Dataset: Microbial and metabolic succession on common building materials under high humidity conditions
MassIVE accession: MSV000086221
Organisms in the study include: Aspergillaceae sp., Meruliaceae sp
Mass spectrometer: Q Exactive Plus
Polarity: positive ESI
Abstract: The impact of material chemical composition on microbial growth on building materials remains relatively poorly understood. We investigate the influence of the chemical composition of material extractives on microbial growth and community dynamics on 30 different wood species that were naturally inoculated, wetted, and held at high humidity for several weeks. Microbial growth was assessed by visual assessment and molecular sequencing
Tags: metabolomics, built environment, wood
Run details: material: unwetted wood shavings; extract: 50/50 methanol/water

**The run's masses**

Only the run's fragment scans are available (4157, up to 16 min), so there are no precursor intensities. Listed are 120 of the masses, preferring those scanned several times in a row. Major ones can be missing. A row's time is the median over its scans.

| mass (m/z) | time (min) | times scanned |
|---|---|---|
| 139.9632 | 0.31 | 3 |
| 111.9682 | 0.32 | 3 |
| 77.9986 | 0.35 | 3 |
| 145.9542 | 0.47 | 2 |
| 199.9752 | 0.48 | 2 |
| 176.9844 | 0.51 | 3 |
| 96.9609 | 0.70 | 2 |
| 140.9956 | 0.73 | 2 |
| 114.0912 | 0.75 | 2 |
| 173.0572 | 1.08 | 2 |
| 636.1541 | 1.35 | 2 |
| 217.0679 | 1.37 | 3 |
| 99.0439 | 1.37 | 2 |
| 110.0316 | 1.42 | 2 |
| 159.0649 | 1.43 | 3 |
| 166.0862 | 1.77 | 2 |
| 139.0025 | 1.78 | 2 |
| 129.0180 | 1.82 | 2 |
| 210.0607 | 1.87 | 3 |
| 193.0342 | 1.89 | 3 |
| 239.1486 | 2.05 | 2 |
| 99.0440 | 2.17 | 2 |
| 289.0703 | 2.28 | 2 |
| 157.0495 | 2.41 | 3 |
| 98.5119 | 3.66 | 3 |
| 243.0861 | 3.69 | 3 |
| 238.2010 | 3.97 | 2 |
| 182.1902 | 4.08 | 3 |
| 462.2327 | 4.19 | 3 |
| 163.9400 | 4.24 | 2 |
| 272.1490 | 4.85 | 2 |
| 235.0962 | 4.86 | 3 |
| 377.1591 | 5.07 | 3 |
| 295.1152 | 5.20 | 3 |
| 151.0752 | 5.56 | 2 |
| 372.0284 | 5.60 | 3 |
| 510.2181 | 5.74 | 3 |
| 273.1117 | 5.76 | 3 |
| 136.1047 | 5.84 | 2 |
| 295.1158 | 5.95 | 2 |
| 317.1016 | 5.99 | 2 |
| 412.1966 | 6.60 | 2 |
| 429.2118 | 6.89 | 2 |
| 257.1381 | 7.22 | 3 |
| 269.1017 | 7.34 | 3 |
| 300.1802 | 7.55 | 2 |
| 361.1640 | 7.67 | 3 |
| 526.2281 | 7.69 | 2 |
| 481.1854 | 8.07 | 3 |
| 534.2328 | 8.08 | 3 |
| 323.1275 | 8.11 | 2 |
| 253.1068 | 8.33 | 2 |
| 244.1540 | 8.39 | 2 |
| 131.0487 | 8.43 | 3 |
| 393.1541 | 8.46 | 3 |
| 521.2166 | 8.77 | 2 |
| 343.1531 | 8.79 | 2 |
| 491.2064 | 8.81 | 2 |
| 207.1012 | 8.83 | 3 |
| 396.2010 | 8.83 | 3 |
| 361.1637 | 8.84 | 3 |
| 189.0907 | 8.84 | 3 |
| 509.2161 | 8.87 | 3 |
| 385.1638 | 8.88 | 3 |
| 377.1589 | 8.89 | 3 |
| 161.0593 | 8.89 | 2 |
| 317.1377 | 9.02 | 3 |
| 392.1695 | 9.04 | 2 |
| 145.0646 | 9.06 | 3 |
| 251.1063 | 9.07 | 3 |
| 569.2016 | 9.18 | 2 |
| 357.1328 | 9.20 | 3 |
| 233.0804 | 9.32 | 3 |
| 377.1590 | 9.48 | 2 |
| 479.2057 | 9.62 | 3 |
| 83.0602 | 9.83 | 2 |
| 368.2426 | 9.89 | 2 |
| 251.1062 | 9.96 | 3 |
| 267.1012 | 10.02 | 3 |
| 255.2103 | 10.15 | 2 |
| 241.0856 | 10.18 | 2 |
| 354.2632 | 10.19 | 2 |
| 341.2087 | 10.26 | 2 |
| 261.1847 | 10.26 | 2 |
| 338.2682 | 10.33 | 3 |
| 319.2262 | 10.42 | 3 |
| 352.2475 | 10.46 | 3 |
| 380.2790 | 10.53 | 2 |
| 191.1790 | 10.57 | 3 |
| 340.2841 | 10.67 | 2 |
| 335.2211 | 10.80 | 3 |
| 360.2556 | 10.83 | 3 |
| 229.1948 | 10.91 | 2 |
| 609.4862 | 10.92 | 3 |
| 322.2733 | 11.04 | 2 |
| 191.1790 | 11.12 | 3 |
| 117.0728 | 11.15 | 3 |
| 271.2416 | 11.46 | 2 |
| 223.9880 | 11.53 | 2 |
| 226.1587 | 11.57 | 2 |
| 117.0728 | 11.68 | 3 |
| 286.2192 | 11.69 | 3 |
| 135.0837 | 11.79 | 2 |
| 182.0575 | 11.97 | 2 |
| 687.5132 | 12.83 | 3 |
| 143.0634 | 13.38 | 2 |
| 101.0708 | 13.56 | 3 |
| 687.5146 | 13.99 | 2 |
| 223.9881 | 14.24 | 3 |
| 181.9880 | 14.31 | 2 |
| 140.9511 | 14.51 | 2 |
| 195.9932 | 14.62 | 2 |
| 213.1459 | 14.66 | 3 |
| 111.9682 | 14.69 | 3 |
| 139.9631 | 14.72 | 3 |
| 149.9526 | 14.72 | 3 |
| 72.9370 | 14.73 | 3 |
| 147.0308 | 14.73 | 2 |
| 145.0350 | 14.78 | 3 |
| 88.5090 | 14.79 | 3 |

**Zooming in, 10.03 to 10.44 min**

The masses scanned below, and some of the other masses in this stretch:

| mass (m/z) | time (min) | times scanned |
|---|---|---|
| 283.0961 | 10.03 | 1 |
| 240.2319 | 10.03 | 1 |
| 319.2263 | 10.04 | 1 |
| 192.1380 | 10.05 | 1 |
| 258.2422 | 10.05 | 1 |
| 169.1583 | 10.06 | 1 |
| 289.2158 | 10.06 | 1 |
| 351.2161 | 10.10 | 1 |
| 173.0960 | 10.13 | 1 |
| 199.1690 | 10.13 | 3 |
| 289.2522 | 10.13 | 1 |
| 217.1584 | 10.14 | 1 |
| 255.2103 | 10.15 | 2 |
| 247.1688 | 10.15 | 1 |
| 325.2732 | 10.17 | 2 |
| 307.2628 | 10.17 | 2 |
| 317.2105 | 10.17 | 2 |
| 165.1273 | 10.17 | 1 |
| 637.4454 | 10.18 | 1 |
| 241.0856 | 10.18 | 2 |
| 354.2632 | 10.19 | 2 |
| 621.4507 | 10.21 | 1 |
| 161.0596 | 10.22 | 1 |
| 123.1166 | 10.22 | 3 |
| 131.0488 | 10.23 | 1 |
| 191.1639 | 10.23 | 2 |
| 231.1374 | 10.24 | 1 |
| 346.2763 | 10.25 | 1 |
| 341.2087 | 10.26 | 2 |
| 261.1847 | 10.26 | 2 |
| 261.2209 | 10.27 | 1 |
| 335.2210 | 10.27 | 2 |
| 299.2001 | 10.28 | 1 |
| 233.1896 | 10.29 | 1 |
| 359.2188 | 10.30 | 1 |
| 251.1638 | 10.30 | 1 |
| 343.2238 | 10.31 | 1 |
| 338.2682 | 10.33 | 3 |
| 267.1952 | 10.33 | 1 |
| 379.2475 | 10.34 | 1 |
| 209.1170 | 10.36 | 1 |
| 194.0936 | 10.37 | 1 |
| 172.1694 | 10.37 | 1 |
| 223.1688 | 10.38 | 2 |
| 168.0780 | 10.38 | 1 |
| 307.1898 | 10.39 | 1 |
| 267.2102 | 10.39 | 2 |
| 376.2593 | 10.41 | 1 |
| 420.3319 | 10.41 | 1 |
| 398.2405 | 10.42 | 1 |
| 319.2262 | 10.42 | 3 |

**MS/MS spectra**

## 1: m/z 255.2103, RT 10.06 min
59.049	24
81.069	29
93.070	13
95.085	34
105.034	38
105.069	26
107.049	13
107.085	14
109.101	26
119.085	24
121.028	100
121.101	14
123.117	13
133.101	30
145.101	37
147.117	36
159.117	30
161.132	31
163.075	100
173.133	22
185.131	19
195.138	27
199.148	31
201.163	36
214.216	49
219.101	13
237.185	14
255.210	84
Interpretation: Ion formula probably C19H27+. This spectrum alone may not be enough to confirm it. Estimated probability 0.82.
Structure candidates, most likely first:
- C=C1CCCC2(C)c3ccc(C(C)C)cc3CCC12 as [M+H]+ 25%
- 18-Norabieta-8,11,13-trien-4-ol, CC(C)c1ccc2c(c1)CCC1C(C)(O)CCCC21C as [M+H-H2O]+ 20%
- C=C1CCC(C)C2c3ccc(C(C)C)cc3CCC12 as [M+H]+ 4%
- CC1=CCC2(C)c3ccc(C(C)C)cc3CCC2C1 as [M+H]+ 4%
- none of these 47%
Peak assignments:
- 255.210 precursor
- 201.163 C15H21+ (C4H6 lost)
- 199.148 C15H19+ (C4H8 lost)
- 185.131 C14H17+ (C5H10 lost)
- 173.133 C13H17+ (C6H10 lost)
- 161.132 C12H17+ (C7H10 lost)
- 159.117 C12H15+ (C7H12 lost)
- 147.117 C11H15+ (C8H12 lost)
- 145.101 C11H13+ (C8H14 lost)
- 133.101 C10H13+ (C9H14 lost)
- 123.117 C9H15+ (C10H12 lost)
- 121.101 C9H13+ (C10H14 lost)
- 119.085 C9H11+ (C10H16 lost)
- 109.101 C8H13+ (C11H14 lost)
- 107.085 C8H11+ (C11H16 lost)
- 105.069 C8H9+ (C11H18 lost)
- 95.085 C7H11+ (C12H16 lost)
- 93.070 C7H9+ (C12H18 lost)
- 81.069 C6H9+ (C13H18 lost)

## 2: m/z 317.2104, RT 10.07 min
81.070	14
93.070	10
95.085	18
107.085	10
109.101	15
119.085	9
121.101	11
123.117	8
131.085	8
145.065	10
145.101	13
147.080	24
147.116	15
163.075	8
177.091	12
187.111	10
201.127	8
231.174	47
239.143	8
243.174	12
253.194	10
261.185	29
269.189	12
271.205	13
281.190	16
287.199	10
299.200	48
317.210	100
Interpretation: Composition C20H29O3+; not identified further. Estimated probability 1.00.
Peak assignments:
- 317.210 precursor
- 299.200 C20H27O2+ (H2O lost)
- 287.199 C19H27O2+ (CH2O lost)
- 281.190 C20H25O+ (2 H2O lost)
- 271.205 C19H27O+ (CH2O2 lost)
- 261.185 C17H25O2+ (C3H4O lost)
- 253.194 C19H25+ (CH2O2 + H2O lost)
- 243.174 C17H23O+ (C3H6O2 lost)
- 239.143 C17H19O+
- 231.174 C16H23O+ (C4H6O2 lost)
- 201.127 C14H17O+ (C6H12O2 lost)
- 187.111 C13H15O+ (C7H14O2 lost)
- 177.091 C11H13O2+ (C9H16O lost)
- 163.075 C10H11O2+ (C10H18O lost)
- 147.116 C11H15+ (C9H14O3 lost)
- 147.080 C10H11O+ (C10H18O2 lost)
- 145.101 C11H13+ (C9H16O3 lost)
- 145.065 C10H9O+ (C10H20O2 lost)
- 131.085 C10H11+ (C10H18O3 lost)
- 123.117 C9H15+ (C11H14O3 lost)
- 121.101 C9H13+ (C11H16O3 lost)
- 119.085 C9H11+ (C11H18O3 lost)
- 109.101 C8H13+
- 107.085 C8H11+
- 95.085 C7H11+
- 93.070 C7H9+
- 81.070 C6H9+

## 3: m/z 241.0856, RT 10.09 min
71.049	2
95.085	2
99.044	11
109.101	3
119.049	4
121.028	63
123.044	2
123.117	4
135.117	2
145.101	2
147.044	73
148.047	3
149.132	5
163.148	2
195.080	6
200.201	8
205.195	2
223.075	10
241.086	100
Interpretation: Composition C15H13O3+; not identified further. Estimated probability 1.00. Likely class: Linear 1,3-diarylpropanoids.
Peak assignments:
- 241.086 precursor
- 223.075 C15H11O2+ (H2O lost)
- 195.080 C14H11O+ (CH2O2 lost)
- 147.044 C9H7O2+ (C6H6O lost)
- 121.028 C7H5O2+ (C8H8O lost)
- 119.049 C8H7O+ (C7H6O2 lost)
- 99.044 C5H7O2+ (C10H6O lost)

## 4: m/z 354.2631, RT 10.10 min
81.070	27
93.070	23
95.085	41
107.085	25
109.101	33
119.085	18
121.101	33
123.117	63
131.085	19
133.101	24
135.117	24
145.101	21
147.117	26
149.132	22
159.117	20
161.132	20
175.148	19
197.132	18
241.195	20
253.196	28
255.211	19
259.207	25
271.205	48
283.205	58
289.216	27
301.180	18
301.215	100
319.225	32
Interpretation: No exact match. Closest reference: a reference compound, CC(CCC1(C)C(C)CCC2(CO)C(CO)=CCCC21)CC(=O)O ([M+NH4]+ 356.2795), shifted by -2.0157 (-H2). So [M+NH4]+ of C20H32O4. Treat the relationship as a lead only.
Peak assignments:
- 301.215 C20H29O2+ (2 H2O + NH3 lost)
- 283.205 C20H27O+
- 271.205 C19H27O+
- 255.211 C19H27+
- 175.148 C13H19+ (C7H17NO4 lost)
- 161.132 C12H17+ (C8H19NO4 lost)
- 159.117 C12H15+
- 149.132 C11H17+
- 147.117 C11H15+
- 145.101 C11H13+
- 135.117 C10H15+
- 133.101 C10H13+
- 131.085 C10H11+
- 123.117 C9H15+
- 121.101 C9H13+
- 119.085 C9H11+
- 109.101 C8H13+
- 107.085 C8H11+
- 95.085 C7H11+
- 93.070 C7H9+
- 81.070 C6H9+

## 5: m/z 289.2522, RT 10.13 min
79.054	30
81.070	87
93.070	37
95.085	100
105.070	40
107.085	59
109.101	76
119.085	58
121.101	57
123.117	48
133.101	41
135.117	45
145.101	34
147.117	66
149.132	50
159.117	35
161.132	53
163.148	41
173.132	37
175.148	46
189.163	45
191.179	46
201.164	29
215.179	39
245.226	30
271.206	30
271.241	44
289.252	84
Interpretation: Composition C20H33O+; not identified further. Estimated probability 1.00.
Peak assignments:
- 289.252 precursor
- 271.241 C20H31+ (H2O lost)
- 245.226 C18H29+ (C2H4O lost)
- 215.179 C16H23+ (C4H10O lost)
- 201.164 C15H21+ (C5H12O lost)
- 191.179 C14H23+ (C6H10O lost)
- 189.163 C14H21+ (C6H12O lost)
- 175.148 C13H19+ (C7H14O lost)
- 173.132 C13H17+ (C7H16O lost)
- 163.148 C12H19+ (C8H14O lost)
- 161.132 C12H17+ (C8H16O lost)
- 159.117 C12H15+ (C8H18O lost)
- 149.132 C11H17+ (C9H16O lost)
- 147.117 C11H15+ (C9H18O lost)
- 145.101 C11H13+ (C9H20O lost)
- 135.117 C10H15+ (C10H18O lost)
- 133.101 C10H13+ (C10H20O lost)
- 123.117 C9H15+ (C11H18O lost)
- 121.101 C9H13+ (C11H20O lost)
- 119.085 C9H11+ (C11H22O lost)
- 109.101 C8H13+ (C12H20O lost)
- 107.085 C8H11+ (C12H22O lost)
- 105.070 C8H9+ (C12H24O lost)
- 95.085 C7H11+ (C13H22O lost)
- 93.070 C7H9+ (C13H24O lost)
- 81.070 C6H9+
- 79.054 C6H7+

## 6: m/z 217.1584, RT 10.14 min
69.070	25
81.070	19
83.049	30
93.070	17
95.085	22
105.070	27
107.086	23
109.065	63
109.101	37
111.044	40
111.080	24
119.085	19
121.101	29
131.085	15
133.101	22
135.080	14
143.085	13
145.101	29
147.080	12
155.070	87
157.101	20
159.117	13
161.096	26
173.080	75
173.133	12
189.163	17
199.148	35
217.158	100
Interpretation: Ion formula probably C15H21O+. Estimated probability 0.84.
Peak assignments:
- 217.158 precursor
- 199.148 C15H19+ (H2O lost)
- 189.163 C14H21+ (CO lost)
- 173.133 C13H17+ (C2H4O lost)
- 161.096 C11H13O+ (C4H8 lost)
- 159.117 C12H15+ (C3H6O lost)
- 157.101 C12H13+ (C3H8O lost)
- 147.080 C10H11O+ (C5H10 lost)
- 145.101 C11H13+ (C4H8O lost)
- 143.085 C11H11+ (C4H10O lost)
- 135.080 C9H11O+ (C6H10 lost)
- 133.101 C10H13+ (C5H8O lost)
- 131.085 C10H11+ (C5H10O lost)
- 121.101 C9H13+ (C6H8O lost)
- 119.085 C9H11+ (C6H10O lost)
- 111.080 C7H11O+ (C8H10 lost)
- 109.101 C8H13+ (C7H8O lost)
- 109.065 C7H9O+ (C8H12 lost)
- 107.086 C8H11+ (C7H10O lost)
- 105.070 C8H9+ (C7H12O lost)
- 95.085 C7H11+ (C8H10O lost)
- 93.070 C7H9+ (C8H12O lost)
- 83.049 C5H7O+ (C10H14 lost)
- 81.070 C6H9+ (C9H12O lost)
- 69.070 C5H9+ (C10H12O lost)

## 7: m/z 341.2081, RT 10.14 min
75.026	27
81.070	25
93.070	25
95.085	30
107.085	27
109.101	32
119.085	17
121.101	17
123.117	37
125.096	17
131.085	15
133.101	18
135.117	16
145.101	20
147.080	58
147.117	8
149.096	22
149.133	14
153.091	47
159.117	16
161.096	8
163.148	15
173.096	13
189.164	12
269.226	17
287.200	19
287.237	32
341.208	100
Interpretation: Likely formula C20H30O3 ([M+Na]+, ion C20H30NaO3+). Estimated probability 0.71.
Peak assignments:
- 341.208 precursor
- 287.200 C19H27O2+ (CH3NaO lost)
- 189.164 C14H21+ (C6H9NaO3 lost)
- 173.096 C12H13O+ (C8H17NaO2 lost)
- 163.148 C12H19+ (C8H11NaO3 lost)
- 161.096 C11H13O+ (C9H17NaO2 lost)
- 159.117 C12H15+ (C8H15NaO3 lost)
- 153.091 C9H13O2+ (C11H17NaO lost)
- 149.133 C11H17+ (C9H13NaO3 lost)
- 149.096 C10H13O+ (C10H17NaO2 lost)
- 147.117 C11H15+ (C9H15NaO3 lost)
- 147.080 C10H11O+ (C10H19NaO2 lost)
- 145.101 C11H13+ (C9H17NaO3 lost)
- 135.117 C10H15+
- 133.101 C10H13+
- 131.085 C10H11+
- 125.096 C8H13O+
- 123.117 C9H15+
- 121.101 C9H13+
- 119.085 C9H11+
- 109.101 C8H13+
- 107.085 C8H11+
- 95.085 C7H11+
- 93.070 C7H9+
- 81.070 C6H9+

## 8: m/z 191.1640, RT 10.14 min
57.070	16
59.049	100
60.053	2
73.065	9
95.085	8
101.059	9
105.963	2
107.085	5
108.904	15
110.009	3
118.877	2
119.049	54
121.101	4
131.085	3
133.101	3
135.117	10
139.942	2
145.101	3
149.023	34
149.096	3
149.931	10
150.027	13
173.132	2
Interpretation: Likely formula C10H22O3 ([M+H]+, ion C10H23O3+).

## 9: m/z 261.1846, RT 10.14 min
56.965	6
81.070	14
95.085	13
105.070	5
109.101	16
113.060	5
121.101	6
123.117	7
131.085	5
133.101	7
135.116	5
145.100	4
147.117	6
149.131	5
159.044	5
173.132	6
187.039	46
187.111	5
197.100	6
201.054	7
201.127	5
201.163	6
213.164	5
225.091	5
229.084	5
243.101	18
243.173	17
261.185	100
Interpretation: Composition C17H25O2+; not identified further. Estimated probability 0.93.
Peak assignments:
- 261.185 precursor
- 243.173 C17H23O+ (H2O lost)
- 213.164 C16H21+ (CH4O2 lost)
- 201.163 C15H21+ (C2H4O2 lost)
- 201.127 C14H17O+ (C3H8O lost)
- 187.111 C13H15O+ (C4H10O lost)
- 173.132 C13H17+ (C4H8O2 lost)
- 147.117 C11H15+ (C6H10O2 lost)
- 145.100 C11H13+ (C6H12O2 lost)
- 135.116 C10H15+ (C7H10O2 lost)
- 133.101 C10H13+ (C7H12O2 lost)
- 131.085 C10H11+ (C7H14O2 lost)
- 123.117 C9H15+ (C8H10O2 lost)
- 121.101 C9H13+ (C8H12O2 lost)
- 113.060 C6H9O2+ (C11H16 lost)
- 109.101 C8H13+ (C9H12O2 lost)
- 105.070 C8H9+ (C9H16O2 lost)
- 95.085 C7H11+ (C10H14O2 lost)
- 81.070 C6H9+ (C11H16O2 lost)

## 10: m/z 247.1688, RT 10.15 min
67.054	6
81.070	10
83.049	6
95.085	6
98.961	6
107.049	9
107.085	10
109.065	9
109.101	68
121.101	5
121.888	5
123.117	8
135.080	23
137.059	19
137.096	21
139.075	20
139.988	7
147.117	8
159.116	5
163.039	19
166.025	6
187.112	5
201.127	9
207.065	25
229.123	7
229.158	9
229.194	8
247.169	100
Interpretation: Composition C16H23O2+; not identified further. Estimated probability 0.99.
Structure candidates for C16H22O2 [M+H]+, most likely first:
- CC1(OC(=O)C2CC3C=CC2C3)CC2CCC1C2 4%
- C=C1OC2(O)CC3(C)CCCC(=C)C3CC2=C1C 3%
- CC1(C23C=CC(C2)C(C(=O)O)C3)CC2CCC1C2 3%
- none of these 90%
Peak assignments:
- 247.169 precursor
- 229.158 C16H21O+ (H2O lost)
- 201.127 C14H17O+ (C2H6O lost)
- 187.112 C13H15O+ (C3H8O lost)
- 159.116 C12H15+ (C4H8O2 lost)
- 147.117 C11H15+ (C5H8O2 lost)
- 139.075 C8H11O2+ (C8H12 lost)
- 137.096 C9H13O+ (C7H10O lost)
- 137.059 C8H9O2+ (C8H14 lost)
- 135.080 C9H11O+ (C7H12O lost)
- 123.117 C9H15+ (C7H8O2 lost)
- 121.101 C9H13+ (C7H10O2 lost)
- 109.101 C8H13+ (C8H10O2 lost)
- 109.065 C7H9O+ (C9H14O lost)
- 107.085 C8H11+ (C8H12O2 lost)
- 107.049 C7H7O+ (C9H16O lost)
- 95.085 C7H11+ (C9H12O2 lost)
- 83.049 C5H7O+ (C11H16O lost)
- 81.070 C6H9+ (C10H14O2 lost)
- 67.054 C5H7+ (C11H16O2 lost)

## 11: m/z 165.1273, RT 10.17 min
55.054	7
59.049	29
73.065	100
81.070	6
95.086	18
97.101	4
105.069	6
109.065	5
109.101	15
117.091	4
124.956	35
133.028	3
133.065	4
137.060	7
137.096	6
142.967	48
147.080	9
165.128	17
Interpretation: Likely formula C11H16O ([M+H]+, ion C11H17O+). Estimated probability 0.92.
Peak assignments:
- 165.128 precursor
- 137.096 C9H13O+ (C2H4 lost)
- 109.101 C8H13+ (C3H4O lost)
- 109.065 C7H9O+ (C4H8 lost)
- 105.069 C8H9+ (C3H8O lost)
- 97.101 C7H13+ (C4H4O lost)
- 95.086 C7H11+ (C4H6O lost)
- 81.070 C6H9+ (C5H8O lost)
- 73.065 C4H9O+ (C7H8 lost)
- 59.049 C3H7O+ (C8H10 lost)
- 55.054 C4H7+ (C7H10O lost)

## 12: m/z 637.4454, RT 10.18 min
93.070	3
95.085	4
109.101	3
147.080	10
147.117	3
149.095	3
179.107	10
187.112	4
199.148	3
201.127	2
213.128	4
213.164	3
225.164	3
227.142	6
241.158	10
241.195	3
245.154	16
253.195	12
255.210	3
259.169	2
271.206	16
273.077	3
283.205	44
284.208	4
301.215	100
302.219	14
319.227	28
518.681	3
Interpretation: Comes out with scan 7, and together they fit one molecule, C20H30O3, as [M+Na]+ there and [2M+H]+ here. That would make the ion C40H61O6+.
Peak assignments:
- 319.227 C20H31O3+
- 301.215 C20H29O2+
- 283.205 C20H27O+
- 271.206 C19H27O+
- 253.195 C19H25+
- 245.154 C16H21O2+
- 241.158 C17H21O+
- 227.142 C16H19O+
- 179.107 C11H15O2+
- 147.080 C10H11O+

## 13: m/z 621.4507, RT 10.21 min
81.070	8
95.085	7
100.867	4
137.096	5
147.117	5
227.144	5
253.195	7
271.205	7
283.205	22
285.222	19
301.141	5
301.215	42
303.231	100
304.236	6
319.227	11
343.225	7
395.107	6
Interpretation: Likely formula C40H60O5 ([M+H]+, ion C40H61O5+). Estimated probability 0.70.
Peak assignments:
- 319.227 C20H31O3+
- 303.231 C20H31O2+
- 301.215 C20H29O2+
- 285.222 C20H29O+
- 283.205 C20H27O+
- 271.205 C19H27O+
- 253.195 C19H25+
- 147.117 C11H15+
- 137.096 C9H13O+
- 95.085 C7H11+
- 81.070 C6H9+

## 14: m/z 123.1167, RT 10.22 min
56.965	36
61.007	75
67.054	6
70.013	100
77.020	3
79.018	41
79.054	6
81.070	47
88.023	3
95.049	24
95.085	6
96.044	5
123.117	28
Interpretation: Composition C9H15+; not identified further. A better scan would help confirm this.

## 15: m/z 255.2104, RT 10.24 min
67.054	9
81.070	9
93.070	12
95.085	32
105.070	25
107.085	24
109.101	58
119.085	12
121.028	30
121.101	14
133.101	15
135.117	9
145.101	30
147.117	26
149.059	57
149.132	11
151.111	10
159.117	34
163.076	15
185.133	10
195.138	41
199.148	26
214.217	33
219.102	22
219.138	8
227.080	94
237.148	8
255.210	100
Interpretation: Ion formula probably C19H27+. This spectrum alone may not be enough to confirm it. Estimated probability 0.81.
Structure candidates, most likely first:
- C=C1CCCC2(C)c3ccc(C(C)C)cc3CCC12 as [M+H]+ 25%
- 18-Norabieta-8,11,13-trien-4-ol, CC(C)c1ccc2c(c1)CCC1C(C)(O)CCCC21C as [M+H-H2O]+ 20%
- C=C1CCC(C)C2c3ccc(C(C)C)cc3CCC12 as [M+H]+ 4%
- CC1=CCC2(C)c3ccc(C(C)C)cc3CCC2C1 as [M+H]+ 4%
- none of these 47%
Peak assignments:
- 255.210 precursor
- 199.148 C15H19+ (C4H8 lost)
- 185.133 C14H17+ (C5H10 lost)
- 159.117 C12H15+ (C7H12 lost)
- 149.132 C11H17+ (C8H10 lost)
- 147.117 C11H15+ (C8H12 lost)
- 145.101 C11H13+ (C8H14 lost)
- 135.117 C10H15+ (C9H12 lost)
- 133.101 C10H13+ (C9H14 lost)
- 121.101 C9H13+ (C10H14 lost)
- 119.085 C9H11+ (C10H16 lost)
- 109.101 C8H13+ (C11H14 lost)
- 107.085 C8H11+ (C11H16 lost)
- 105.070 C8H9+ (C11H18 lost)
- 95.085 C7H11+ (C12H16 lost)
- 93.070 C7H9+ (C12H18 lost)
- 81.070 C6H9+ (C13H18 lost)
- 67.054 C5H7+ (C14H20 lost)

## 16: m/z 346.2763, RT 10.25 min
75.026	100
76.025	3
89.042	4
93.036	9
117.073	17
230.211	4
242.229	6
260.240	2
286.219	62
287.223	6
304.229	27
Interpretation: Ion formula probably C19H40NO2S+. Another ion of the same compound would help confirm this. Estimated probability 0.52.
Peak assignments:
- 304.229 C16H34NO2S+ (C3H6 lost)
- 286.219 C16H32NOS+ (C3H8O lost)
- 230.211 C13H28NO2+ (C6H12S lost)
- 117.073 C6H13S+
- 93.036 C3H9OS+
- 89.042 C4H9S+
- 75.026 C3H7S+

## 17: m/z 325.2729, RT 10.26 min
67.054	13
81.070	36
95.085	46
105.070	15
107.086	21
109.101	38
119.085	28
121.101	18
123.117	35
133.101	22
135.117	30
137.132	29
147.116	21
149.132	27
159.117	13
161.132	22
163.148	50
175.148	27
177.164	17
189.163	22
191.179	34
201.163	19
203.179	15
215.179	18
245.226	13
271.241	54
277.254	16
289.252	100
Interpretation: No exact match. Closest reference: 13,14-dihydro Prostaglandin F1-alpha, CCCCCC(O)CCC1C(O)CC(O)C1CCCCCCC(=O)O ([M+H]+ 359.2792), shifted by -34.0055 (-H2O2). That gives C20H36O3 ([M+H]+). The link is tentative.
Peak assignments:
- 289.252 C20H33O+ (2 H2O lost)
- 271.241 C20H31+ (3 H2O lost)
- 191.179 C14H23+ (C6H14O3 lost)
- 177.164 C13H21+ (C7H16O3 lost)
- 175.148 C13H19+
- 163.148 C12H19+ (C8H18O3 lost)
- 161.132 C12H17+
- 159.117 C12H15+
- 149.132 C11H17+ (C9H20O3 lost)
- 147.116 C11H15+
- 135.117 C10H15+ (C10H22O3 lost)
- 133.101 C10H13+
- 123.117 C9H15+
- 121.101 C9H13+
- 119.085 C9H11+
- 109.101 C8H13+
- 107.086 C8H11+
- 105.070 C8H9+
- 95.085 C7H11+
- 81.070 C6H9+
- 67.054 C5H7+

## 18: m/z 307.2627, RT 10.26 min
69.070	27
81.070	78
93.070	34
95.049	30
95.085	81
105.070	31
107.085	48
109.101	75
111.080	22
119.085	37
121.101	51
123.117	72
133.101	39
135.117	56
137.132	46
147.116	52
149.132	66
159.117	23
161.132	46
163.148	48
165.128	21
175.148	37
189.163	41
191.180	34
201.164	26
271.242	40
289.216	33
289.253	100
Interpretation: Comes out with scan 17, and the two masses fit one molecule, C20H36O3, as [M+H]+ there and [M+H-H2O]+ here. The ion is then C20H35O2+.
Peak assignments:
- 289.253 C20H33O+ (H2O lost)
- 271.242 C20H31+ (2 H2O lost)
- 191.180 C14H23+ (C6H12O2 lost)
- 189.163 C14H21+ (C6H14O2 lost)
- 175.148 C13H19+ (C7H16O2 lost)
- 165.128 C11H17O+ (C9H18O lost)
- 163.148 C12H19+ (C8H16O2 lost)
- 161.132 C12H17+ (C8H18O2 lost)
- 159.117 C12H15+
- 149.132 C11H17+ (C9H18O2 lost)
- 147.116 C11H15+ (C9H20O2 lost)
- 137.132 C10H17+ (C10H18O2 lost)
- 135.117 C10H15+ (C10H20O2 lost)
- 133.101 C10H13+ (C10H22O2 lost)
- 123.117 C9H15+ (C11H20O2 lost)
- 121.101 C9H13+ (C11H22O2 lost)
- 119.085 C9H11+ (C11H24O2 lost)
- 111.080 C7H11O+ (C13H24O lost)
- 109.101 C8H13+ (C12H22O2 lost)
- 107.085 C8H11+
- 105.070 C8H9+
- 95.085 C7H11+
- 95.049 C6H7O+
- 93.070 C7H9+
- 81.070 C6H9+
- 69.070 C5H9+

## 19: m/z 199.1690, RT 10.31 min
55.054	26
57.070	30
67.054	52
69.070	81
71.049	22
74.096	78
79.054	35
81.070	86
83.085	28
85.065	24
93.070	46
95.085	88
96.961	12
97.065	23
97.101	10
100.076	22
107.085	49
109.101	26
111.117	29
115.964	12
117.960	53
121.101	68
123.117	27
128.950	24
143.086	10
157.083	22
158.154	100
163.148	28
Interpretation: Likely formula C12H22O2 ([M+H]+, ion C12H23O2+). Estimated probability 0.93.
Peak assignments:
- 163.148 C12H19+ (2 H2O lost)
- 123.117 C9H15+ (C3H8O2 lost)
- 121.101 C9H13+
- 111.117 C8H15+ (C4H8O2 lost)
- 109.101 C8H13+ (C4H10O2 lost)
- 107.085 C8H11+
- 97.101 C7H13+ (C5H10O2 lost)
- 97.065 C6H9O+ (C6H14O lost)
- 95.085 C7H11+ (C5H12O2 lost)
- 93.070 C7H9+
- 85.065 C5H9O+ (C7H14O lost)
- 83.085 C6H11+ (C6H12O2 lost)
- 81.070 C6H9+ (C6H14O2 lost)
- 79.054 C6H7+
- 71.049 C4H7O+ (C8H16O lost)
- 69.070 C5H9+ (C7H14O2 lost)
- 67.054 C5H7+ (C7H16O2 lost)
- 57.070 C4H9+ (C8H14O2 lost)
- 55.054 C4H7+ (C8H16O2 lost)

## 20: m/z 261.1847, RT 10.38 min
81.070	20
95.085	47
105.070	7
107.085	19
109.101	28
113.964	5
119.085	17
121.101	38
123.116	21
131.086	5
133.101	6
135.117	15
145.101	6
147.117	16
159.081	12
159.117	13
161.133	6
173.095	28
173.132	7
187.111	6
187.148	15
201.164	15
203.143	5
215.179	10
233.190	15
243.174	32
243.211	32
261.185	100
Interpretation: Composition C17H25O2+; not identified further. Estimated probability 1.00.
Peak assignments:
- 261.185 precursor
- 243.174 C17H23O+ (H2O lost)
- 233.190 C16H25O+ (CO lost)
- 215.179 C16H23+ (CH2O2 lost)
- 203.143 C14H19O+ (C3H6O lost)
- 201.164 C15H21+ (C2H4O2 lost)
- 187.148 C14H19+ (C3H6O2 lost)
- 187.111 C13H15O+ (C4H10O lost)
- 173.132 C13H17+ (C4H8O2 lost)
- 173.095 C12H13O+ (C5H12O lost)
- 161.133 C12H17+ (C5H8O2 lost)
- 159.117 C12H15+ (C5H10O2 lost)
- 159.081 C11H11O+ (C6H14O lost)
- 147.117 C11H15+ (C6H10O2 lost)
- 145.101 C11H13+ (C6H12O2 lost)
- 135.117 C10H15+ (C7H10O2 lost)
- 133.101 C10H13+ (C7H12O2 lost)
- 131.086 C10H11+ (C7H14O2 lost)
- 123.116 C9H15+ (C8H10O2 lost)
- 121.101 C9H13+ (C8H12O2 lost)
- 119.085 C9H11+ (C8H14O2 lost)
- 109.101 C8H13+ (C9H12O2 lost)
- 107.085 C8H11+ (C9H14O2 lost)
- 105.070 C8H9+ (C9H16O2 lost)
- 95.085 C7H11+ (C10H14O2 lost)
- 81.070 C6H9+ (C11H16O2 lost)

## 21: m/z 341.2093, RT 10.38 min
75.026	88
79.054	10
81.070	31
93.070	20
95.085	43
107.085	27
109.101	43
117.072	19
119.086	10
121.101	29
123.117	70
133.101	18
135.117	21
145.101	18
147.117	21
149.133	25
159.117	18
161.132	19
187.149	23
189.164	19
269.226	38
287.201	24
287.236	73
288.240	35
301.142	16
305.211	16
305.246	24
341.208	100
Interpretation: Likely formula C20H30O3 ([M+Na]+, ion C20H30NaO3+). Estimated probability 0.73.
Peak assignments:
- 341.208 precursor
- 305.211 C19H29O3+ (CHNa lost)
- 287.201 C19H27O2+ (CH3NaO lost)
- 189.164 C14H21+ (C6H9NaO3 lost)
- 187.149 C14H19+ (C6H11NaO3 lost)
- 161.132 C12H17+ (C8H13NaO3 lost)
- 159.117 C12H15+ (C8H15NaO3 lost)
- 149.133 C11H17+ (C9H13NaO3 lost)
- 147.117 C11H15+ (C9H15NaO3 lost)
- 145.101 C11H13+ (C9H17NaO3 lost)
- 135.117 C10H15+
- 133.101 C10H13+
- 123.117 C9H15+
- 121.101 C9H13+
- 119.086 C9H11+
- 109.101 C8H13+
- 107.085 C8H11+
- 95.085 C7H11+
- 93.070 C7H9+
- 81.070 C6H9+
- 79.054 C6H7+

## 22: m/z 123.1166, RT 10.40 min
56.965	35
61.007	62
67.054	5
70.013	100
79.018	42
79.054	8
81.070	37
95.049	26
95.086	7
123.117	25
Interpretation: Composition C9H15+; not identified further. A better scan would help confirm this.

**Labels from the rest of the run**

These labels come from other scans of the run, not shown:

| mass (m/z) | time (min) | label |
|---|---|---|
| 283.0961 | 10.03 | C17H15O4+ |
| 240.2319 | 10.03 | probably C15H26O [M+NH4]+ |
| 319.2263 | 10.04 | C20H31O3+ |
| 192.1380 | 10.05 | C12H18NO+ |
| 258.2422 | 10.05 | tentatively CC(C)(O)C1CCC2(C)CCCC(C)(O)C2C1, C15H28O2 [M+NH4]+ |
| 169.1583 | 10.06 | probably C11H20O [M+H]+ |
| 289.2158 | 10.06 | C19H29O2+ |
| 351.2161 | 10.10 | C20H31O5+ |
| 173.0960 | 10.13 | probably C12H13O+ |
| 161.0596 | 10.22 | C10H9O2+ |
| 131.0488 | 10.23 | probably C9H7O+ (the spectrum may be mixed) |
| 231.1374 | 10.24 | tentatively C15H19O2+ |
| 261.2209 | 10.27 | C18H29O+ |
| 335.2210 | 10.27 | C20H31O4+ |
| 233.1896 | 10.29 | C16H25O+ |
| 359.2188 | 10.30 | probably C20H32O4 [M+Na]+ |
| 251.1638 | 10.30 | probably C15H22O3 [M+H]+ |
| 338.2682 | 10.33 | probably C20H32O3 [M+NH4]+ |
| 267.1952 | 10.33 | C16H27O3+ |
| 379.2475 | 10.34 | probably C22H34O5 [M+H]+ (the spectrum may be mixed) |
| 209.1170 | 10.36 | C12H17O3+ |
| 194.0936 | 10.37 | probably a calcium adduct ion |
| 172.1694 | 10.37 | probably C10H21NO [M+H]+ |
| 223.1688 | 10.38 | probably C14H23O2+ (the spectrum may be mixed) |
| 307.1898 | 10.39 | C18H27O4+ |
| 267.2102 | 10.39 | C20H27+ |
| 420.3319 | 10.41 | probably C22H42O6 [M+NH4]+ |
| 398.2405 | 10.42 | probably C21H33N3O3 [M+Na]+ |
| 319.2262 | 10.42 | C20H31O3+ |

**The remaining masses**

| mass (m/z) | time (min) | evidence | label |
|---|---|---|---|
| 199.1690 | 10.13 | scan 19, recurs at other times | probably C12H22O2 [M+H]+ (perhaps background, or a peak's tail) |
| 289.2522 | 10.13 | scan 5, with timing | probably [M+H-2H2O]+ of the molecule that gives 325.2732 (C20H36O3) |
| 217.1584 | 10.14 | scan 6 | tentatively C15H21O+ |
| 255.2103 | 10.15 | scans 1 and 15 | tentatively C19H27+ |
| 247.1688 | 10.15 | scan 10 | C16H23O2+ |
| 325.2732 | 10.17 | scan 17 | probably C20H36O3 [M+H]+ |
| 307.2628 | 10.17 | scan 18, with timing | probably [M+H-H2O]+ of the molecule that gives 325.2732 (C20H36O3) |
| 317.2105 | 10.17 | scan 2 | C20H29O3+ |
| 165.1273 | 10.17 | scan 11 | probably C11H16O [M+H]+ |
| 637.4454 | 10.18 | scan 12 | C40H61O6+ |
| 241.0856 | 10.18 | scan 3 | C15H13O3+ |
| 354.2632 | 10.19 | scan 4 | probably C20H32O4 [M+NH4]+ |
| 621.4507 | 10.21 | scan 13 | probably C40H60O5 [M+H]+ |
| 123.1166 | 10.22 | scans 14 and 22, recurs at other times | probably C9H15+ (perhaps background, or a peak's tail) |
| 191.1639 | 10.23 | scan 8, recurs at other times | probably C10H22O3 [M+H]+ (perhaps background, or a peak's tail) |
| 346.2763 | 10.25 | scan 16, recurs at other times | tentatively C19H40NO2S+ (perhaps background, or a peak's tail) |
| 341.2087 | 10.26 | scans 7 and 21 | probably C20H30O3 [M+Na]+ |
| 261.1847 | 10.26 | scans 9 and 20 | C17H25O2+ |
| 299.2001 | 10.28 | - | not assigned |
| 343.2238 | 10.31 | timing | probably [M+Na]+ of the molecule that gives 338.2682 (C20H32O3) |
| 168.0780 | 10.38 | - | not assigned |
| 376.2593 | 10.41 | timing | probably [M+H]+ of the molecule that gives 398.2405 (C21H33N3O3) |

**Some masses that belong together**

- At 10.17 min, 3 masses probably come from one molecule, C20H36O3: 325.2732 [M+H]+, 307.2628 [M+H-H2O]+ and 289.2522 [M+H-2H2O]+.
- At 10.33 min, 2 masses probably come from one molecule, C20H32O3: 338.2682 [M+NH4]+ and 343.2238 [M+Na]+.
- At 10.42 min, 2 masses probably come from one molecule, C21H33N3O3: 398.2405 [M+Na]+ and 376.2593 [M+H]+.